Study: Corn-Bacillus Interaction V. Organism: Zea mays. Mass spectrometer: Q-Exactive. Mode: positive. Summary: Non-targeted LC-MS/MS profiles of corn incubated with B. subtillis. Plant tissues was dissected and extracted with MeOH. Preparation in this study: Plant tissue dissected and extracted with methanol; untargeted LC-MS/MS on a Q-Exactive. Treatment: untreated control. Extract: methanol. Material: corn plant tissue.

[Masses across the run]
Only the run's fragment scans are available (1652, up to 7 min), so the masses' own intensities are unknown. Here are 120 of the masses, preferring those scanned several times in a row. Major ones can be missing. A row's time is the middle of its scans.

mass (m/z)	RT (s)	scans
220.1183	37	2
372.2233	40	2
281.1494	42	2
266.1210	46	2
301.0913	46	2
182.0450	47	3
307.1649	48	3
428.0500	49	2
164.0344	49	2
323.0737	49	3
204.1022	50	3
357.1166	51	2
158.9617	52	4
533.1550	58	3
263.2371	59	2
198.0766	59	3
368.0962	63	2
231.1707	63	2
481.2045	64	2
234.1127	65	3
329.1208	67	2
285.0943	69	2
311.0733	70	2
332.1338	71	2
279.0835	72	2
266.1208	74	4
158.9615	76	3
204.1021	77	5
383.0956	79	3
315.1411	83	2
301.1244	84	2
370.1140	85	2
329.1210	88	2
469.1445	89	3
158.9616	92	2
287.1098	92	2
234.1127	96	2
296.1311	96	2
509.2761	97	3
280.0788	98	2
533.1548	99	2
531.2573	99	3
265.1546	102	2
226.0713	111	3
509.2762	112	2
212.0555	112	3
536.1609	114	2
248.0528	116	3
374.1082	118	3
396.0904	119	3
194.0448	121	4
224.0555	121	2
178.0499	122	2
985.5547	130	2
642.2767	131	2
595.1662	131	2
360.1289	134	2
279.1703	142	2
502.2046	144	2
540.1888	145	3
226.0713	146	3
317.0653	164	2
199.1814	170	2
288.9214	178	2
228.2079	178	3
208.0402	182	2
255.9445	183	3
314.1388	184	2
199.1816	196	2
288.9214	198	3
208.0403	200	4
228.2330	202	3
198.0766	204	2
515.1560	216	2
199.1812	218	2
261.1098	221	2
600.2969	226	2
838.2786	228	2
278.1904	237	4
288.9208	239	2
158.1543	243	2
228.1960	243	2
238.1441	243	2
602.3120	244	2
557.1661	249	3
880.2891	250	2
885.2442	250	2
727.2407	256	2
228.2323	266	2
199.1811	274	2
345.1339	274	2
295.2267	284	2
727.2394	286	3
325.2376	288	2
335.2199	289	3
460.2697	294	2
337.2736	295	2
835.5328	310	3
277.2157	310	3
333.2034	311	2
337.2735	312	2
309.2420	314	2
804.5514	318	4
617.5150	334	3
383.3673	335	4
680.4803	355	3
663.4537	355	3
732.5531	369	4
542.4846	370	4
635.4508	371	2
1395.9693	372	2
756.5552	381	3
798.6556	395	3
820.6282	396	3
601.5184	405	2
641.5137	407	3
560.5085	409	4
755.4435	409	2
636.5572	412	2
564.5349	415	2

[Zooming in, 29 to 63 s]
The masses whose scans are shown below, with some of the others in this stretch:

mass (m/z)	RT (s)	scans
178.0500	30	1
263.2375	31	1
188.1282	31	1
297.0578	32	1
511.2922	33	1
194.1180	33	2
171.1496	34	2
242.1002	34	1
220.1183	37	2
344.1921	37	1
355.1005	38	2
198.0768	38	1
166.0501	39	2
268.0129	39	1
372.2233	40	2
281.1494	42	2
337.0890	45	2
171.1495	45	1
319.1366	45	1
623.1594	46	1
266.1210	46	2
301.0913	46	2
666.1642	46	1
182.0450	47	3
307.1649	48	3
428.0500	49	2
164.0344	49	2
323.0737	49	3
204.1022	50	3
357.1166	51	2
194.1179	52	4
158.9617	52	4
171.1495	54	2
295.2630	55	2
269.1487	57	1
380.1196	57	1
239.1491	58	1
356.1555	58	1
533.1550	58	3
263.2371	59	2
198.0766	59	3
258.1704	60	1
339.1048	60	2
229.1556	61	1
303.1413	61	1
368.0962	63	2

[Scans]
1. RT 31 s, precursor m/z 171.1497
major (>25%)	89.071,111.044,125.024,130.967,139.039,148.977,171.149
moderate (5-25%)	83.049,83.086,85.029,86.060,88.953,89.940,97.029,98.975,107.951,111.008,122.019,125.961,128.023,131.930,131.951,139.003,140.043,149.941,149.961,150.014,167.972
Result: Tentative composition C9H19N2O+. This spectrum alone may not be enough to confirm it. Some main peaks are unassigned, so the spectrum may be mixed.

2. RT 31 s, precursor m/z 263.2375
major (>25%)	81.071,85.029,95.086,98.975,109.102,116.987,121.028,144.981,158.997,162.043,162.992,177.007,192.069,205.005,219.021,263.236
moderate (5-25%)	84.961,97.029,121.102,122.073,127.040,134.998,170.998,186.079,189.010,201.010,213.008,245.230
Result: Tentative composition C18H31O+. Some main peaks are unassigned, so the spectrum may be mixed.

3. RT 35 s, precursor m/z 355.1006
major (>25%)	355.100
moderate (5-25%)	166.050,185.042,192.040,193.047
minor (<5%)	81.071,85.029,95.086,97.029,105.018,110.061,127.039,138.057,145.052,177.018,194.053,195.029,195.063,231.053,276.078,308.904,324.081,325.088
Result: [M+Na]+ of C14H20O9; a weak lead is Leonuriside A, COc1cc(O)cc(OC)c1OC1OC(CO)C(O)C(O)C1O or something close to it. Class: Organooxygen compounds.
Ranked candidates for C14H20O9 [M+Na]+: Leonuriside A, COc1cc(O)cc(OC)c1OC1OC(CO)C(O)C(O)C1O, p=0.18; Koaburaside, COc1cc(OC2OC(CO)C(O)C(O)C2O)cc(OC)c1O, p=0.08; not listed, p=0.74
Peaks: 85.029 = C4H5O2+; 97.029 = C5H5O2+; 105.018 = C3H5O4+; 127.039 = C6H7O3+; 177.018 = C9H5O4+; 185.042 = C6H10NaO5+; 192.040 = C8H9NaO4+•; 193.047 = C8H10NaO4+; 195.029 = C9H7O5+; 195.063 = C8H12NaO4+; 324.081 = C13H17NaO8+•; 325.088 = C13H18NaO8+ (CH2O lost); 355.100 = precursor

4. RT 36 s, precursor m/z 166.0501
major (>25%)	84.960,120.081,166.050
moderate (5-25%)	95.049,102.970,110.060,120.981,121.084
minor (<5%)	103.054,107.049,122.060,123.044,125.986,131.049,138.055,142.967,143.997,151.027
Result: Tentative composition C8H8NO3+. A better scan would help confirm this. Some main peaks are unassigned, so the spectrum may be mixed.

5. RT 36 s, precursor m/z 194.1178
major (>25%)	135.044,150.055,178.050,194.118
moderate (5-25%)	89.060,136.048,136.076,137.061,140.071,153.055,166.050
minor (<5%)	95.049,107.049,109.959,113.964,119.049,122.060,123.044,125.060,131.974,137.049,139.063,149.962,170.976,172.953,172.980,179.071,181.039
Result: Ion formula C11H16NO2+; adduct and structure open.
Peaks: 95.049 = C6H7O+ (C5H9NO lost); 107.049 = C7H7O+ (C4H9NO lost); 119.049 = C8H7O+ (C3H9NO lost); 122.060 = C7H8NO+ (C4H8O lost); 123.044 = C7H7O2+ (C4H9N lost); 125.060 = C7H9O2+ (C4H7N lost); 135.044 = C8H7O2+ (C3H9N lost); 136.076 = C8H10NO+ (C3H6O lost); 140.071 = C7H10NO2+ (C4H6 lost); 150.055 = C8H8NO2+ (C3H8 lost); 194.118 = precursor

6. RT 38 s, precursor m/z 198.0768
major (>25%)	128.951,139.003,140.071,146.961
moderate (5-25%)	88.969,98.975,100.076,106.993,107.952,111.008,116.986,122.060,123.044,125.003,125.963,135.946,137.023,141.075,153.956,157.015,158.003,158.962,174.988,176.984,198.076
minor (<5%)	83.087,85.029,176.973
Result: Tentative composition C9H12NO4+.
Peaks: 85.029 = C4H5O2+; 100.076 = C5H10NO+ (C4H2O3 lost); 111.008 = C5H3O3+ (C4H9NO lost); 122.060 = C7H8NO+ (C2H4O3 lost); 123.044 = C7H7O2+ (C2H5NO2 lost); 137.023 = C7H5O3+ (C2H7NO lost); 140.071 = C7H10NO2+ (C2H2O2 lost); 198.076 = precursor

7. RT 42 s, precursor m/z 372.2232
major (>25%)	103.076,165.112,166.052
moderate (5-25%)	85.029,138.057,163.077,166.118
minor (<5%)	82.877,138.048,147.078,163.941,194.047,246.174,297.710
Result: Small ions: 103.076 C5H11O2+, 85.029 C4H5O2+.

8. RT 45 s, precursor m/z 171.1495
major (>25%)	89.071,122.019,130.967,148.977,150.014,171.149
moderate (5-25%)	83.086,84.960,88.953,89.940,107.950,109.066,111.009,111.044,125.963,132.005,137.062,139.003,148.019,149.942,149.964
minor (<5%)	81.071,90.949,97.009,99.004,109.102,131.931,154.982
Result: Tentative composition C9H19N2O+. This spectrum alone may not be enough to confirm it. Some main peaks are unassigned, so the spectrum may be mixed.

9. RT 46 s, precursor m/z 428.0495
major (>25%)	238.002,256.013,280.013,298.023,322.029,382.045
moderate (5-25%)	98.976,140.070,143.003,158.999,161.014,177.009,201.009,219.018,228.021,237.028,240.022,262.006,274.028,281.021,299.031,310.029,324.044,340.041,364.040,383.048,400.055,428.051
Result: Reads as metal adduct ion.

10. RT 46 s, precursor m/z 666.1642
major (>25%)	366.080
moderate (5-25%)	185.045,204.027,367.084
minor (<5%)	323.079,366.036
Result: Ranked ion formulas (unconfirmed): C27H33NNaO17+ 0.31.

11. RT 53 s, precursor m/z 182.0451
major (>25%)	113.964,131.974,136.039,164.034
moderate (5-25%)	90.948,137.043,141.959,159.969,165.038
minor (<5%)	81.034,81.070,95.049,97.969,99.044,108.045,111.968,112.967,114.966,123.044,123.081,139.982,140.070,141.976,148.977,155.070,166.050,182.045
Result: [M+H]+ of C8H7NO4; probably DIBOA, O=C1C(O)Oc2ccccc2N1O or a near isomer. Some main peaks are unassigned, so the spectrum may be mixed.

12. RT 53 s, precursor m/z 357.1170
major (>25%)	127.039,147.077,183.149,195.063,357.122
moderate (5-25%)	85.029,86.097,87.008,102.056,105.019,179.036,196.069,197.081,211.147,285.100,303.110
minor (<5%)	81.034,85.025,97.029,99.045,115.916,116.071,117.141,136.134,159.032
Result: Losses from the precursor: C6H10O5 to 195.063. Small ions: 127.039 C6H7O3+, 102.056 C4H8NO2+, 87.008 C3H3O3+.

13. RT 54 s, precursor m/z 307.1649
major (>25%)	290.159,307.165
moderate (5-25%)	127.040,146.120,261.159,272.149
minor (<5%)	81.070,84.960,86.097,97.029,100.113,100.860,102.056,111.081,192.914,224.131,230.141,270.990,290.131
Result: Tentative composition C16H23N2O4+. A better scan would help confirm this.

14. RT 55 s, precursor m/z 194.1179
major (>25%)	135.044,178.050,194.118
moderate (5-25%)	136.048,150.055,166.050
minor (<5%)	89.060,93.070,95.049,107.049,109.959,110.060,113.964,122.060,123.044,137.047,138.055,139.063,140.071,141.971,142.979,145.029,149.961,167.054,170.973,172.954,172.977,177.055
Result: Ion C11H16NO2+, likely [M+H]+ of C11H15NO2; structure open.
Peaks: 95.049 = C6H7O+ (C5H9NO lost); 107.049 = C7H7O+ (C4H9NO lost); 110.060 = C6H8NO+ (C5H8O lost); 122.060 = C7H8NO+ (C4H8O lost); 123.044 = C7H7O2+ (C4H9N lost); 135.044 = C8H7O2+ (C3H9N lost); 140.071 = C7H10NO2+ (C4H6 lost); 150.055 = C8H8NO2+ (C3H8 lost); 194.118 = precursor

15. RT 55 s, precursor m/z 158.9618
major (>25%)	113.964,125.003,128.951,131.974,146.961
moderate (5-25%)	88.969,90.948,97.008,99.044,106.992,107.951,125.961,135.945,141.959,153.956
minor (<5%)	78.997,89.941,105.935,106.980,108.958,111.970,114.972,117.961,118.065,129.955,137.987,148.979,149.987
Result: Reads as salt cluster ion.

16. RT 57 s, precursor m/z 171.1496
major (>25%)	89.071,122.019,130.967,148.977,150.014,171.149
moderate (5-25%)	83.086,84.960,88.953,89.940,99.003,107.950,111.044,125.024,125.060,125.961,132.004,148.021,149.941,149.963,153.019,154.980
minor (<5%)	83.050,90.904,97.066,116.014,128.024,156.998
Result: Tentative composition C9H19N2O+. A better scan would help confirm this. Some main peaks are unassigned, so the spectrum may be mixed.

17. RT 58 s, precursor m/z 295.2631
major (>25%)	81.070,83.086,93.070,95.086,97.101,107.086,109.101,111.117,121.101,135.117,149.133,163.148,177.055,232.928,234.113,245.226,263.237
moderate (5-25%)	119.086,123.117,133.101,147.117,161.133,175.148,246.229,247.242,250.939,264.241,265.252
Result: Tentative composition C19H35O2+.
Peaks: 81.070 = C6H9+; 83.086 = C6H11+; 93.070 = C7H9+; 95.086 = C7H11+; 97.101 = C7H13+; 107.086 = C8H11+; 109.101 = C8H13+; 111.117 = C8H15+; 119.086 = C9H11+; 121.101 = C9H13+; 123.117 = C9H15+; 133.101 = C10H13+; 135.117 = C10H15+; 147.117 = C11H15+; 149.133 = C11H17+; 161.133 = C12H17+; 163.148 = C12H19+; 245.226 = C18H29+; 247.242 = C18H31+ (CH4O2 lost); 263.237 = C18H31O+ (CH4O lost); 265.252 = C18H33O+ (CH2O lost)

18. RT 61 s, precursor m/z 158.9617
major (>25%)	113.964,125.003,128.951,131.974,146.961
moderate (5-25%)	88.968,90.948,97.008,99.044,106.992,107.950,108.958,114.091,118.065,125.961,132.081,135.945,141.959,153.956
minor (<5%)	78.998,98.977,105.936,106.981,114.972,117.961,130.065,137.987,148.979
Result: Reads as salt cluster ion.

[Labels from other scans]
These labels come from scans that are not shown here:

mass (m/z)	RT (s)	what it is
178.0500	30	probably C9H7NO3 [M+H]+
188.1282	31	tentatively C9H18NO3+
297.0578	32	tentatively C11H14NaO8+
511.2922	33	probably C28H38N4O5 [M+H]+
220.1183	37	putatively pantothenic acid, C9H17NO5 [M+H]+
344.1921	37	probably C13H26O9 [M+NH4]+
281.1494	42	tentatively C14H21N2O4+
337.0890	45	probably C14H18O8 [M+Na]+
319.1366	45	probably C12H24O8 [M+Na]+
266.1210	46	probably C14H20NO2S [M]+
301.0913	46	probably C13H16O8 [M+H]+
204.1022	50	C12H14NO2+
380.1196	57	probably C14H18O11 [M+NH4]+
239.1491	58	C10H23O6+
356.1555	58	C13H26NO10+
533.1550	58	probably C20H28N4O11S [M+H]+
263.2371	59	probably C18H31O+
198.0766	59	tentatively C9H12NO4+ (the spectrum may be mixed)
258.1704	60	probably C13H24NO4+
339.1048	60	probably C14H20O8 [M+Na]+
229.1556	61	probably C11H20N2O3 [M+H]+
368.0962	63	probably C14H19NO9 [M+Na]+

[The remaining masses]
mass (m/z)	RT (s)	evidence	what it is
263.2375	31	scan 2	tentatively C18H31O+ (the spectrum may be mixed)
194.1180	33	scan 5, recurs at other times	C11H16NO2+ (perhaps background, or a peak's tail)
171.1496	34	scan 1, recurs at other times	tentatively C9H19N2O+ (the spectrum may be mixed) (perhaps background, or a peak's tail)
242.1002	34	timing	probably [M+Na]+ of the molecule that gives 220.1183 (putatively pantothenic acid)
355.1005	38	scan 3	tentatively Leonuriside A or an isomer, C14H20O9 [M+Na]+
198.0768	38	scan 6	tentatively C9H12NO4+
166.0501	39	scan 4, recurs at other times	tentatively C8H8NO3+ (the spectrum may be mixed) (perhaps background, or a peak's tail)
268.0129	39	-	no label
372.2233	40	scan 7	no label
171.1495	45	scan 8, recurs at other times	tentatively C9H19N2O+ (the spectrum may be mixed) (perhaps background, or a peak's tail)
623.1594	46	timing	probably [2M+Na]+ of the molecule that gives 301.0913 (C13H16O8)
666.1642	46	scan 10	no label
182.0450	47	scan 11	likely DIBOA or an isomer, C8H7NO4 [M+H]+ (the spectrum may be mixed)
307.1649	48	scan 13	tentatively C16H23N2O4+
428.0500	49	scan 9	probably a metal adduct ion
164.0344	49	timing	probably [M+H-H2O]+ of the molecule that gives 182.0450 (likely DIBOA or an isomer)
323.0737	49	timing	probably [M+Na]+ of the molecule that gives 301.0913 (C13H16O8)
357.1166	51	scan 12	no label
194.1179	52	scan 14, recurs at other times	probably C11H15NO2 [M+H]+ (perhaps background, or a peak's tail)
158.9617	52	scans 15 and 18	probably a salt cluster ion
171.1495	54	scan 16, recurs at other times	tentatively C9H19N2O+ (the spectrum may be mixed) (perhaps background, or a peak's tail)
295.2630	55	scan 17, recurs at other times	tentatively C19H35O2+ (perhaps background, or a peak's tail)
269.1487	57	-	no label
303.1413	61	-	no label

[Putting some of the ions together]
- At 37 s, 2 masses probably come from one molecule, putatively pantothenic acid (C9H17NO5): 220.1183 [M+H]+ and 242.1002 [M+Na]+.
- At 46 s, 3 masses probably come from one molecule, C13H16O8: 301.0913 [M+H]+, 323.0737 [M+Na]+ and 623.1594 [2M+Na]+.
- At 47 s, 2 masses probably come from one molecule, likely DIBOA or an isomer (C8H7NO4): 182.0450 [M+H]+ and 164.0344 [M+H-H2O]+.